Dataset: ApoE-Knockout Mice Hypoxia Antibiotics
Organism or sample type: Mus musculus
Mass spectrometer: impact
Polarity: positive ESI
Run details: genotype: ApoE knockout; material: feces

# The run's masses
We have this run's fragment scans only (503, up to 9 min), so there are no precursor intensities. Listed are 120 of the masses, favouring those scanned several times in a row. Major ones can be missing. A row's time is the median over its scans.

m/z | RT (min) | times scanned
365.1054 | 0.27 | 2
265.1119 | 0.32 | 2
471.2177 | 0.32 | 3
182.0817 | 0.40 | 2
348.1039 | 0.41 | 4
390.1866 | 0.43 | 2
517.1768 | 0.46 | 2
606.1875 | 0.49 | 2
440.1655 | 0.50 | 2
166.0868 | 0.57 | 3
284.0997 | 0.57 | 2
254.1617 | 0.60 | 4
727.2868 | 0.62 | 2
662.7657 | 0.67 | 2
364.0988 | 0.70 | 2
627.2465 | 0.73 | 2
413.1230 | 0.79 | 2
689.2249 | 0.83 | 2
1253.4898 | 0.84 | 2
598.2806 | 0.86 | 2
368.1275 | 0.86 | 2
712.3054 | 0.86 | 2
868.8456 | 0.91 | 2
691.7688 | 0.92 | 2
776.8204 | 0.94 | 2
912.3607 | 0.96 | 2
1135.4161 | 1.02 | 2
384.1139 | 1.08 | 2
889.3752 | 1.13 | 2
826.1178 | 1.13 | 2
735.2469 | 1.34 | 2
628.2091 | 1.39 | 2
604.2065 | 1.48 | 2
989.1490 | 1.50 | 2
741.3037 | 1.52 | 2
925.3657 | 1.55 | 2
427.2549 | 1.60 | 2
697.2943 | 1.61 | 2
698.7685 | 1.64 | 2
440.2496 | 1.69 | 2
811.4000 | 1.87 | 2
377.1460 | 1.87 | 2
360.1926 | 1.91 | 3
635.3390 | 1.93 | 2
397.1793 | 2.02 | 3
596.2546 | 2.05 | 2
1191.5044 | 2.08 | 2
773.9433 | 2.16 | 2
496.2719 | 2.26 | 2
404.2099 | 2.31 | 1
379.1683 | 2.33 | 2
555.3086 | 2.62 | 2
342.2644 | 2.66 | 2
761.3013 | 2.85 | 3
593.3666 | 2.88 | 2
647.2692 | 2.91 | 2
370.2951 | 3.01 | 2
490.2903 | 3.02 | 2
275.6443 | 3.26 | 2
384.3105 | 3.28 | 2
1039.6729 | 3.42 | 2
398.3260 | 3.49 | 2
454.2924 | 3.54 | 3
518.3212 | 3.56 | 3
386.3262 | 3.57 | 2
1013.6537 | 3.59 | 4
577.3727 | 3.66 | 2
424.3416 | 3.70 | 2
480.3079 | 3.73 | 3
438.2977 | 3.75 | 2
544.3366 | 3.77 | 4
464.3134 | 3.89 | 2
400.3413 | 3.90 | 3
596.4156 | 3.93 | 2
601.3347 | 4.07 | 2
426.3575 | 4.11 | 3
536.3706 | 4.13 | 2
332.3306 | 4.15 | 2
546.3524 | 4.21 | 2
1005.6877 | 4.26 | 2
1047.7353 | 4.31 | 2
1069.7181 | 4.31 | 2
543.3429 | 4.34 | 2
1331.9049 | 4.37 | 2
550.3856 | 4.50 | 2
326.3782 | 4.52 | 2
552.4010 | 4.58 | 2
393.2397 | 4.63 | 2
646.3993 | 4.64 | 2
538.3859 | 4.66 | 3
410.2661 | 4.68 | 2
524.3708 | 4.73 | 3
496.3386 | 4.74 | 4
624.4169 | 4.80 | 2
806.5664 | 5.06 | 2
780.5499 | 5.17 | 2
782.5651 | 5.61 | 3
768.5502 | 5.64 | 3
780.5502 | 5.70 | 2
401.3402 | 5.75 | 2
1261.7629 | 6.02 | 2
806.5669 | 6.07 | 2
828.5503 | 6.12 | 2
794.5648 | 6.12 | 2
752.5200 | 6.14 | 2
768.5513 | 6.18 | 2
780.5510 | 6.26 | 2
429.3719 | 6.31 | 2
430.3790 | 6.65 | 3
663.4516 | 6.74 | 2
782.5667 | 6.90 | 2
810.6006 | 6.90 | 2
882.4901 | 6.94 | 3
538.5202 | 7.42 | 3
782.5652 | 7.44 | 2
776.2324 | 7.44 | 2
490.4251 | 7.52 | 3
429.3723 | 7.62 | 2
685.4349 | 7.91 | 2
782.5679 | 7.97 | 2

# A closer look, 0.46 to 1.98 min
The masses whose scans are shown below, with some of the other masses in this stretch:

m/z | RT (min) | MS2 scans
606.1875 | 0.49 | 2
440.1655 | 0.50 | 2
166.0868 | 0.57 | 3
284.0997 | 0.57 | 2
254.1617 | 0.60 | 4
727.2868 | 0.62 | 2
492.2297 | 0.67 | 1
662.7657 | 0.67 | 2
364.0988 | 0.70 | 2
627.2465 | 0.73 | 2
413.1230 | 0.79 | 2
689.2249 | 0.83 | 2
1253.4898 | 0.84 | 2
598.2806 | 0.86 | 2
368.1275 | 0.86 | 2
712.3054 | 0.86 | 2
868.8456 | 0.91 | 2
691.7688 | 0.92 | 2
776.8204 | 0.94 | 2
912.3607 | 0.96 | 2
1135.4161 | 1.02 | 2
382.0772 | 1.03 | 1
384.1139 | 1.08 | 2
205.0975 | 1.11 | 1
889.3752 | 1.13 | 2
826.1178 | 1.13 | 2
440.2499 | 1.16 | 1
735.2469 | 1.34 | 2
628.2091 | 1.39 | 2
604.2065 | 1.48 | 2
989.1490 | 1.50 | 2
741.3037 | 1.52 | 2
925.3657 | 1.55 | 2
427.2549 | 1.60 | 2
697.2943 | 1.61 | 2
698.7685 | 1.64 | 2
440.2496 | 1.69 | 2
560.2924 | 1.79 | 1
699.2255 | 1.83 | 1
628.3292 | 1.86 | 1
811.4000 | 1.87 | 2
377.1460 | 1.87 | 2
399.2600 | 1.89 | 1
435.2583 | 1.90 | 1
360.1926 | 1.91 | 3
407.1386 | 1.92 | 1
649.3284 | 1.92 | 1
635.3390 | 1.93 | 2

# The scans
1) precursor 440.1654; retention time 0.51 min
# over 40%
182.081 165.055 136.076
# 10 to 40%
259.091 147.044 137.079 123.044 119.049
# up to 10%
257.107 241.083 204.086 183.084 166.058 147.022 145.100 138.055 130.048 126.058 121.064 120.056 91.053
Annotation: Ion C19H26N3O9+, likely [M+H]+ of C19H25N3O9; structure open. Confidence 0.95. Likely class: Carboxylic acids and derivatives.
Peak formulas, by exact mass:
- m/z 259.091 C10H15N2O6+ loss of C9H11NO3
- m/z 257.107 C18H13N2+
- m/z 241.083 C10H13N2O5+ loss of C9H13NO4
- m/z 204.086 C8H14NO5+
- m/z 182.081 C9H12NO3+
- m/z 165.055 C9H9O3+
- m/z 147.044 C9H7O2+
- m/z 145.100 C11H13+
- m/z 138.055 C7H8NO2+
- m/z 136.076 C8H10NO+
- m/z 130.048 C5H8NO3+
- m/z 123.044 C7H7O2+
- m/z 121.064 C8H9O+
- m/z 119.049 C8H7O+

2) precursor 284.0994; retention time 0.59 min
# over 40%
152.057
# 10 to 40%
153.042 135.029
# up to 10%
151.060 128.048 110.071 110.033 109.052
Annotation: Ion C10H14N5O5+, likely [M+H]+ of C10H13N5O5; structure open. Confidence 0.95.
Peak formulas, by exact mass:
- m/z 153.042 C7H7NO3+•
- m/z 152.057 C5H6N5O+ loss of C5H8O4
- m/z 110.071 C5H8N3+ loss of C5H6N2O5
- m/z 110.033 C4H4N3O+ loss of C6H10N2O4
Structure candidates for C10H13N5O5 [M+H]+, most likely first:
- Guanosine, Nc1nc2c(ncn2C2OC(CO)C(O)C2O)c(=O)[nH]1 (41%)
- none of these (59%)

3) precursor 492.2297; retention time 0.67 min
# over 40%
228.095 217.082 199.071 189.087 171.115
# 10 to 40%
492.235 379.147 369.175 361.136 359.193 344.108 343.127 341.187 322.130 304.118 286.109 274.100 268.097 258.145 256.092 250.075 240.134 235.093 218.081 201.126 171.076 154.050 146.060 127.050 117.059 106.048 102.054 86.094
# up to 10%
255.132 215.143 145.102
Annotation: Ion C19H34N5O10+, likely [M+H]+ of C19H33N5O10; structure open. Confidence 0.95.
Peak formulas, by exact mass:
- m/z 344.108 C13H18N3O8+ loss of C6H16N2O2
- m/z 343.127 C18H19N2O5+
- m/z 322.130 C16H20NO6+
- m/z 304.118 C16H18NO5+
- m/z 268.097 C16H14NO3+
- m/z 258.145 C11H20N3O4+
- m/z 256.092 C10H14N3O5+
- m/z 240.134 C11H18N3O3+
- m/z 235.093 C8H15N2O6+
- m/z 218.081 C12H12NO3+
- m/z 217.082 C8H13N2O5+
- m/z 215.143 C15H19O+
- m/z 199.071 C8H11N2O4+
- m/z 189.087 C7H13N2O4+
- m/z 171.076 C7H11N2O3+
- m/z 154.050 C7H8NO3+
- m/z 146.060 C9H8NO+
- m/z 127.050 C5H7N2O2+
- m/z 102.054 C4H8NO2+

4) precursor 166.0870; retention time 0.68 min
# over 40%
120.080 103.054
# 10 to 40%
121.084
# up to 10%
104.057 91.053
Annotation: Phenylalanine, C9H11NO2, [M+H]+, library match (level 2). SMILES NC(Cc1ccccc1)C(=O)O.
Peak formulas, by exact mass:
- m/z 120.080 C8H10N+ phenylalanine immonium
- m/z 103.054 C8H7+ loss of CH5NO2
- m/z 91.053 C7H7+ benzyl/tropylium

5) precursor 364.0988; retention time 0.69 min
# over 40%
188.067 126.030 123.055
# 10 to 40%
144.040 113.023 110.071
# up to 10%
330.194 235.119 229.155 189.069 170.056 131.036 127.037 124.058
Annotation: Ion C12H18N3O10+, likely [M+H]+ of C12H17N3O10; structure open. Confidence 0.95.
Peak formulas, by exact mass:
- m/z 170.056 C6H8N3O3+ loss of C6H10O7
- m/z 144.040 C4H6N3O3+
- m/z 126.030 C4H4N3O2+
- m/z 123.055 C6H7N2O+
- m/z 113.023 C5H5O3+
- m/z 110.071 C5H8N3+
Structure candidates for C12H17N3O10 [M+H]+, most likely first:
- O=C(O)C1OC(OCCn2c([N+](=O)[O-])cnc2CO)C(O)C(O)C1O (48%)
- O=C(O)C1OC(OCc2ncc([N+](=O)[O-])n2CCO)C(O)C(O)C1O (in silico) (8%)
- none of these (44%)

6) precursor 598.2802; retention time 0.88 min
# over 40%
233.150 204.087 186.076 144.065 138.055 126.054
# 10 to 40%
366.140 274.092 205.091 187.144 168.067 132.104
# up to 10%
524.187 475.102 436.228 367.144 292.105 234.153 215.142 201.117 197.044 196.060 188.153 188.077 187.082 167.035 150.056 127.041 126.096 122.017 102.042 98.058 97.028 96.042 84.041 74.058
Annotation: Ion C24H44N3O14+, likely [M+H]+ of C24H43N3O14; structure open. Confidence 0.97.
Peak formulas, by exact mass:
- m/z 436.228 C18H34N3O9+ loss of C6H10O5
- m/z 366.140 C14H24NO10+
- m/z 274.092 C11H16NO7+
- m/z 233.150 C10H21N2O4+
- m/z 215.142 C15H19O+
- m/z 204.087 C8H14NO5+
- m/z 197.044 C9H9O5+
- m/z 196.060 C9H10NO4+
- m/z 187.144 C9H19N2O2+
- m/z 186.076 C8H12NO4+
- m/z 168.067 C11H8N2+•
- m/z 144.065 C6H10NO3+
- m/z 138.055 C7H8NO2+
- m/z 126.054 C6H8NO2+
- m/z 97.028 C5H5O2+
Structure candidates for C24H43N3O14 [M+H]+, most likely first:
- CCC(C)C(NC(=O)C(N)C(C)OC1OC(CO)C(O)C(OC2OC(CO)C(O)C(O)C2O)C1NC(C)=O)C(=O)O (in silico) (8%)
- CC(=O)NC1C(OC(C)C(N)C(=O)NC(CC(C)C)C(=O)O)OC(CO)C(O)C1OC1OC(CO)C(O)C(O)C1O (in silico) (4%)
- none of these (88%)

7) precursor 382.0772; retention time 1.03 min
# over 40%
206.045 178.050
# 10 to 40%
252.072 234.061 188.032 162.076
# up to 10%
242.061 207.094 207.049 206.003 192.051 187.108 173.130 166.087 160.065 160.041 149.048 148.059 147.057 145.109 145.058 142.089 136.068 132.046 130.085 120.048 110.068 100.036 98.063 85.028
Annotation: Ion C16H16NO10+, likely [M+H]+ of C16H15NO10; structure open. Confidence 0.93.
Peak formulas, by exact mass:
- m/z 234.061 C8H12NO7+ loss of C8H4O3
- m/z 206.045 C10H8NO4+ loss of C6H8O6
- m/z 188.032 C10H6NO3+ loss of C6H10O7
- m/z 178.050 C9H8NO3+
- m/z 166.087 C9H12NO2+
- m/z 148.059 C5H10NO4+
- m/z 85.028 C4H5O2+

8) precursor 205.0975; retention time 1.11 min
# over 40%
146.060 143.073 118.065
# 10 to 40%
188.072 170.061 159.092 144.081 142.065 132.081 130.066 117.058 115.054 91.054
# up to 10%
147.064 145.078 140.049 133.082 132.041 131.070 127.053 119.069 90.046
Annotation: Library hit: Tryptophan; C11H12N2O2; [M+H]+; c1cccc2c(CC(N)C(=O)O)c[nH]c12.
Peak formulas, by exact mass:
- m/z 170.061 C11H8NO+ loss of H2O + NH3
- m/z 159.092 C10H11N2+ tryptophan immonium
- m/z 146.060 C9H8NO+ loss of C2H5NO
- m/z 144.081 C10H10N+ loss of CH3NO2
- m/z 143.073 C10H9N+•
- m/z 142.065 C10H8N+ loss of CH5NO2
- m/z 132.081 C9H10N+ loss of C2H3NO2
- m/z 127.053 C10H7+ loss of CH6N2O2
- m/z 118.065 C8H8N+ loss of C3H5NO2
- m/z 117.058 C8H7N+•
- m/z 115.054 C9H7+ loss of C2H6N2O2
- m/z 91.054 C7H7+ loss of C4H6N2O2

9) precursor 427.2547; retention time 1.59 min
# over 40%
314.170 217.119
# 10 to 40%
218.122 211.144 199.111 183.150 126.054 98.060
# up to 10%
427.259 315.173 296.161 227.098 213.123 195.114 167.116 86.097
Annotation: Ion C20H35N4O6+, likely [M+H]+ of C20H34N4O6; structure open. Confidence 0.96.
Peak formulas, by exact mass:
- m/z 314.170 C14H24N3O5+ loss of C6H11NO
- m/z 227.098 C5H15N4O6+
- m/z 217.119 C9H17N2O4+
- m/z 213.123 C10H17N2O3+
- m/z 211.144 C11H19N2O2+
- m/z 199.111 C14H15O+
- m/z 183.150 C10H19N2O+
- m/z 126.054 C6H8NO2+
- m/z 98.060 C5H8NO+
- m/z 86.097 C5H12N+
Structure candidates for C20H34N4O6 [M+H]+, most likely first:
- CC(C)CC(N)C(=O)N1CCCC1C(=O)N1CCCC1C(=O)NC(C(=O)O)C(C)O (in silico) (12%)
- CCC(C)C(N)C(=O)N1CCCC1C(=O)N1CCCC1C(=O)NC(C(=O)O)C(C)O (in silico) (8%)
- none of these (80%)

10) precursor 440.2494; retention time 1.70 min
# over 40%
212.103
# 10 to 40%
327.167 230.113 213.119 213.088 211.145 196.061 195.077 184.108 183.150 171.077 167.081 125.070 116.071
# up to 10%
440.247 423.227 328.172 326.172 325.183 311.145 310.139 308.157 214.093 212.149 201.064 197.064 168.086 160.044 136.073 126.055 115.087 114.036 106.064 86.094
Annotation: Ion C20H34N5O6+, likely [M+H]+ of C20H33N5O6; structure open. Confidence 0.97.
Peak formulas, by exact mass:
- m/z 440.247 C20H34N5O6+ precursor
- m/z 310.139 C14H20N3O5+ loss of C6H14N2O
- m/z 230.113 C9H16N3O4+
- m/z 213.119 C5H17N4O5+
- m/z 213.088 C9H13N2O4+
- m/z 212.103 C9H14N3O3+
- m/z 201.064 C11H9N2O2+
- m/z 195.077 C9H11N2O3+
- m/z 184.108 C8H14N3O2+
- m/z 183.150 C10H19N2O+
- m/z 171.077 C7H11N2O3+
- m/z 167.081 C8H11N2O2+
- m/z 126.055 C6H8NO2+
- m/z 125.070 C6H9N2O+
- m/z 116.071 C5H10NO2+
- m/z 115.087 C5H11N2O+
- m/z 106.064 C7H8N+
Structure candidates for C20H33N5O6 [M+H]+, most likely first:
- CCC(C)C(N)C(=O)N1CCCC1C(=O)NC(CC(N)=O)C(=O)N1CCCC1C(=O)O (in silico) (7%)
- CC(C)CC(N)C(=O)N1CCCC1C(=O)NC(CC(N)=O)C(=O)N1CCCC1C(=O)O (in silico) (5%)
- none of these (88%)

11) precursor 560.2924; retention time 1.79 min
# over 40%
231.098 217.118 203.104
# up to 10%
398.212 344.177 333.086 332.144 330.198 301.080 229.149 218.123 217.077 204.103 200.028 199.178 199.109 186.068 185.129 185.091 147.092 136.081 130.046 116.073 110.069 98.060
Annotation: Ion C24H42N5O10+, likely [M+H]+ of C24H41N5O10; structure open. Confidence 0.94.
Peak formulas, by exact mass:
- m/z 398.212 C15H32N3O9+ loss of C9H10N2O
- m/z 344.177 C10H26N5O8+
- m/z 332.144 C13H22N3O7+
- m/z 330.198 C10H28N5O7+
- m/z 231.098 C9H15N2O5+
- m/z 217.118 C9H17N2O4+
- m/z 203.104 C11H13N3O+•
- m/z 200.028 C6H6N3O5+
- m/z 185.129 C9H17N2O2+
- m/z 185.091 C8H13N2O3+
- m/z 147.092 C9H11N2+
- m/z 98.060 C5H8NO+
Structure candidates for C24H41N5O10 [M+H]+, most likely first:
- CCC(C)C(NC(=O)C(CCC(=O)O)NC(=O)C(N)C(C)O)C(=O)N1CCCC1C(=O)NC(C(=O)O)C(C)O (in silico) (12%)
- CC(C)CC(NC(=O)C(CCC(=O)O)NC(=O)C(N)C(C)O)C(=O)N1CCCC1C(=O)NC(C(=O)O)C(C)O (in silico) (7%)
- none of these (81%)

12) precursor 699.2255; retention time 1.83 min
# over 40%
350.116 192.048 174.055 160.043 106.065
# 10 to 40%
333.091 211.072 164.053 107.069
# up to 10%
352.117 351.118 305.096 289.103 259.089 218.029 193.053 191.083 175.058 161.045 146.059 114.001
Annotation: Ion formula C32H39N6O8S2+; adduct and structure open. Confidence 1.00.
Peak formulas, by exact mass:
- m/z 192.048 C10H10NOS+
- m/z 174.055 C10H8NO2+
- m/z 164.053 C9H10NS+
- m/z 160.043 C6H10NO2S+
- m/z 146.059 C9H8NO+
- m/z 114.001 C4H4NOS+
- m/z 106.065 C7H8N+

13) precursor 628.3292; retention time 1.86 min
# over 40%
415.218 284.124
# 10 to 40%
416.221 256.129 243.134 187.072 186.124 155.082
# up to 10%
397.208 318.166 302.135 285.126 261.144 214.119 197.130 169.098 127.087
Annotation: Ion C27H46N7O10+, likely [M+H]+ of C27H45N7O10; structure open. Confidence 0.99.
Peak formulas, by exact mass:
- m/z 415.218 C18H31N4O7+
- m/z 169.098 C8H13N2O2+
- m/z 155.082 C7H11N2O2+
- m/z 127.087 C6H11N2O+
Structure candidates for C27H45N7O10 [M+H]+, most likely first:
- CCC(C)C(NC(=O)C(CCC(=O)O)NC(=O)CNC(=O)C1CCCN1C(=O)C(NC(=O)C(N)CC(N)=O)C(C)C)C(=O)O (in silico) (8%)
- CC(C)CC(NC(=O)C(CCC(=O)O)NC(=O)CNC(=O)C1CCCN1C(=O)C(NC(=O)C(N)CC(N)=O)C(C)C)C(=O)O (in silico) (3%)
- none of these (89%)

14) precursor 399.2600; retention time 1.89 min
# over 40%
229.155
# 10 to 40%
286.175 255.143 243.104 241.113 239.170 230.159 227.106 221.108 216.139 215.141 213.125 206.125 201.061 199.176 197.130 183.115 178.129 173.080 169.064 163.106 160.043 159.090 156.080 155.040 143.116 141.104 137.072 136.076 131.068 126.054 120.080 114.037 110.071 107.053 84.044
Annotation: Ion C19H35N4O5+, likely [M+H]+ of C19H34N4O5; structure open. A better scan would help confirm this. Confidence 0.91.
Peak formulas, by exact mass:
- m/z 286.175 C13H24N3O4+ loss of C6H11NO
- m/z 255.143 C11H19N4O3+ loss of C8H16O2
- m/z 239.170 C8H23N4O4+ loss of C11H12O
- m/z 229.155 C11H21N2O3+ loss of C8H14N2O2
- m/z 216.139 C14H18NO+
- m/z 201.061 C6H9N4O4+ loss of C13H26O
- m/z 183.115 C14H15+
- m/z 173.080 C8H13O4+
- m/z 169.064 C12H9O+
- m/z 159.090 C10H11N2+
- m/z 156.080 C11H10N+
- m/z 136.076 C8H10NO+
- m/z 126.054 C6H8NO2+
- m/z 120.080 C8H10N+
- m/z 110.071 C5H8N3+
- m/z 84.044 C4H6NO+
Structure candidates for C19H34N4O5 [M+H]+, most likely first:
- CCC(C)C(NC(=O)C1CCCN1C(=O)C(NC(=O)C(C)N)C(C)C)C(=O)O (18%)
- CCC(C)C(NC(=O)C1CCCN1C(=O)C(NC(=O)CN)C(C)CC)C(=O)O (in silico) (3%)
- CCC(C)C(NC(=O)C1CCCN1C(=O)C(CC(C)C)NC(=O)CN)C(=O)O (in silico) (3%)
- none of these (76%)

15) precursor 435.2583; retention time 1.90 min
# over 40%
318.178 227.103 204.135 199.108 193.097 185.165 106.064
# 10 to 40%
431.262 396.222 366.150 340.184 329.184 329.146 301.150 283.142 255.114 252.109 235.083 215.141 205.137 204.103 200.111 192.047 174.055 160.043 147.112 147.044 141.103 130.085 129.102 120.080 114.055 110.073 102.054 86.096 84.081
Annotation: Fragments with one fitting formula: 147.112 C6H15N2O2+, 129.102 C6H13N2O+, 120.080 C8H10N+, 114.055 C5H8NO2+, 102.054 C4H8NO2+, 86.096 C5H12N+, 84.081 C5H10N+. Often a marker: 120.080 (phenylalanine immonium), 86.096 (leucine or isoleucine immonium); isomers are possible.

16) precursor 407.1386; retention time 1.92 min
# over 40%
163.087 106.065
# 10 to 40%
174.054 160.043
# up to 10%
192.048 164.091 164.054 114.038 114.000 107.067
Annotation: [M+H]+ of C18H22N4O5S; a weak lead is CNC(=O)NC(C(=O)NC1C(=O)N2C1SC(C)(C)C2C(=O)O)c1ccccc1 or something close to it. Confidence 0.52. Likely class: Peptidomimetics.
Peak formulas, by exact mass:
- m/z 174.054 C10H8NO2+
- m/z 164.054 C5H10NO5+
- m/z 163.087 C9H11N2O+
- m/z 160.043 C6H10NO2S+
- m/z 114.038 C5H8NS+
- m/z 114.000 C4H4NOS+
- m/z 106.065 C7H8N+

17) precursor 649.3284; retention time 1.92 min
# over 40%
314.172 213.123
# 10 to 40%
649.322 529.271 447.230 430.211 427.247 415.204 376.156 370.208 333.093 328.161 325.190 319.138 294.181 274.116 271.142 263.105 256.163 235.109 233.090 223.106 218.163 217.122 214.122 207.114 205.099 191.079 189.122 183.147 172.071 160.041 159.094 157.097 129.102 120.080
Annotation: Fragments with one fitting formula: 172.071 C6H10N3O3+, 129.102 C6H13N2O+, 120.080 C8H10N+. Often a marker: 120.080 (phenylalanine immonium); isomers are possible.

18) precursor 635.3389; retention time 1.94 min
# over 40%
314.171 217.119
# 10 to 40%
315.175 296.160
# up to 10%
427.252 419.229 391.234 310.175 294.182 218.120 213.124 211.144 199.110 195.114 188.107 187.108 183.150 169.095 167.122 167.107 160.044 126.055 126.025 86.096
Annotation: Ion C30H47N6O9+, likely [M+H]+ of C30H46N6O9; structure open. Confidence 0.90.
Peak formulas, by exact mass:
- m/z 419.229 C21H31N4O5+
- m/z 310.175 C15H24N3O4+
- m/z 296.160 C14H22N3O4+
- m/z 211.144 C11H19N2O2+
- m/z 188.107 C12H14NO+
- m/z 187.108 C8H15N2O3+
- m/z 183.150 C10H19N2O+
- m/z 167.107 C10H15O2+
- m/z 126.055 C6H8NO2+
- m/z 86.096 C5H12N+
Structure candidates for C30H46N6O9 [M+H]+, most likely first:
- CC(C)CC(NC(=O)C1CCCN1C(=O)C1CCC(=O)N1)C(=O)N1CCCC1C(=O)N1CCCC1C(=O)NC(C(=O)O)C(C)O (in silico) (13%)
- CCC(C)C(NC(=O)C1CCCN1C(=O)C1CCC(=O)N1)C(=O)N1CCCC1C(=O)N1CCCC1C(=O)NC(C(=O)O)C(C)O (in silico) (3%)
- none of these (84%)

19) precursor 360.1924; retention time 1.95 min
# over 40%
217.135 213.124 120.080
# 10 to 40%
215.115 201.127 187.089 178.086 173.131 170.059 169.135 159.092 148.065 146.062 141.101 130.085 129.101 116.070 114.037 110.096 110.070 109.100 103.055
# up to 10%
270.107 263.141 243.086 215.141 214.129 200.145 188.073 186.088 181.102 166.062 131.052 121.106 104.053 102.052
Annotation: Best ion formula, uncertain: C19H26N3O4+. A better scan would help confirm this. Confidence 0.68.
Peak formulas, by exact mass:
- m/z 213.124 C13H15N3+•
- m/z 201.127 C14H17O+ loss of C5H9N3O3
- m/z 181.102 C14H13+ loss of C5H13N3O4
- m/z 178.086 C10H12NO2+ loss of C9H14N2O2
- m/z 173.131 C13H17+ loss of C6H9N3O4
- m/z 170.059 C11H8NO+ loss of C8H18N2O3
- m/z 159.092 C10H11N2+
- m/z 141.101 C7H13N2O+
- m/z 130.085 C6H12NO2+
- m/z 129.101 C6H13N2O+
- m/z 120.080 C8H10N+
- m/z 116.070 C5H10NO2+
- m/z 110.096 C7H12N+
- m/z 110.070 C5H8N3+
- m/z 109.100 C8H13+
Structure candidates for C19H25N3O4 [M+H]+, most likely first:
- Phe-Pro-Pro, NC(Cc1ccccc1)C(=O)N1CCCC1C(=O)N1CCCC1C(=O)O (15%)
- Pro-Phe-Pro, O=C(NC(Cc1ccccc1)C(=O)N1CCCC1C(=O)O)C1CCCN1 (3%)
- none of these (82%)

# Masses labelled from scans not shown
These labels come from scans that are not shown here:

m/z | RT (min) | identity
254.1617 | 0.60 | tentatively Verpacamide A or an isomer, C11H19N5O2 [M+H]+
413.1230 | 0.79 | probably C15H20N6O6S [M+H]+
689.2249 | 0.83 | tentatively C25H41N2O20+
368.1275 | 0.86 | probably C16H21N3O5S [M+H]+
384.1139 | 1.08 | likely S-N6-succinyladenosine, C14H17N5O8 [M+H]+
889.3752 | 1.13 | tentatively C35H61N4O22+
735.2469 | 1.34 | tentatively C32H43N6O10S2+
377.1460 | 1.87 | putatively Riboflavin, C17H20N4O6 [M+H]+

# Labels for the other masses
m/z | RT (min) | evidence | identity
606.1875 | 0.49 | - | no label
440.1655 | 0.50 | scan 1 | probably C19H25N3O9 [M+H]+
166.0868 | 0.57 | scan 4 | putatively Phenylalanine, C9H11NO2 [M+H]+
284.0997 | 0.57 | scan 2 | probably C10H13N5O5 [M+H]+
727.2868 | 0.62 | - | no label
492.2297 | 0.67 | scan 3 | probably C19H33N5O10 [M+H]+
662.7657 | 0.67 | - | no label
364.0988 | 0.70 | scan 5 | probably C12H17N3O10 [M+H]+
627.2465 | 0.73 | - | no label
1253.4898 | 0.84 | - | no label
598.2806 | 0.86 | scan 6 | probably C24H43N3O14 [M+H]+
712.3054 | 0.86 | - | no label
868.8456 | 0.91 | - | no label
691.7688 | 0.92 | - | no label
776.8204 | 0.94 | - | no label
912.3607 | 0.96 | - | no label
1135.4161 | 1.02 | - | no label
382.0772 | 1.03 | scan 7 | probably C16H15NO10 [M+H]+
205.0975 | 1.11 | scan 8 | putatively Tryptophan, C11H12N2O2 [M+H]+
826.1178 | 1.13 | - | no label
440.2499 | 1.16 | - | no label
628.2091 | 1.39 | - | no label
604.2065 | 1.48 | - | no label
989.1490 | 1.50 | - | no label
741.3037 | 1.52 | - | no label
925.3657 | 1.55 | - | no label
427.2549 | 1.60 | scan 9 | probably C20H34N4O6 [M+H]+
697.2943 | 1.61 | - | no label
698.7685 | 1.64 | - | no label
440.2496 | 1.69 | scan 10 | probably C20H33N5O6 [M+H]+
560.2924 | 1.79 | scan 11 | probably C24H41N5O10 [M+H]+
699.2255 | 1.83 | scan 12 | C32H39N6O8S2+
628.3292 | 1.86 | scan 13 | probably C27H45N7O10 [M+H]+
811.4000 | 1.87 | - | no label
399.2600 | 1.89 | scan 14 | probably C19H34N4O5 [M+H]+
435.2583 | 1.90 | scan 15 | no label
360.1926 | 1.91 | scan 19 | tentatively C19H26N3O4+
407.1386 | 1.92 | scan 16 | tentatively CNC(=O)NC(C(=O)NC1C(=O)N2C1SC(C)(C)C2C(=O)O)c1ccccc1 or an isomer, C18H22N4O5S [M+H]+
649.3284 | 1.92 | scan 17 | no label
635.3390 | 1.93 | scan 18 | probably C30H46N6O9 [M+H]+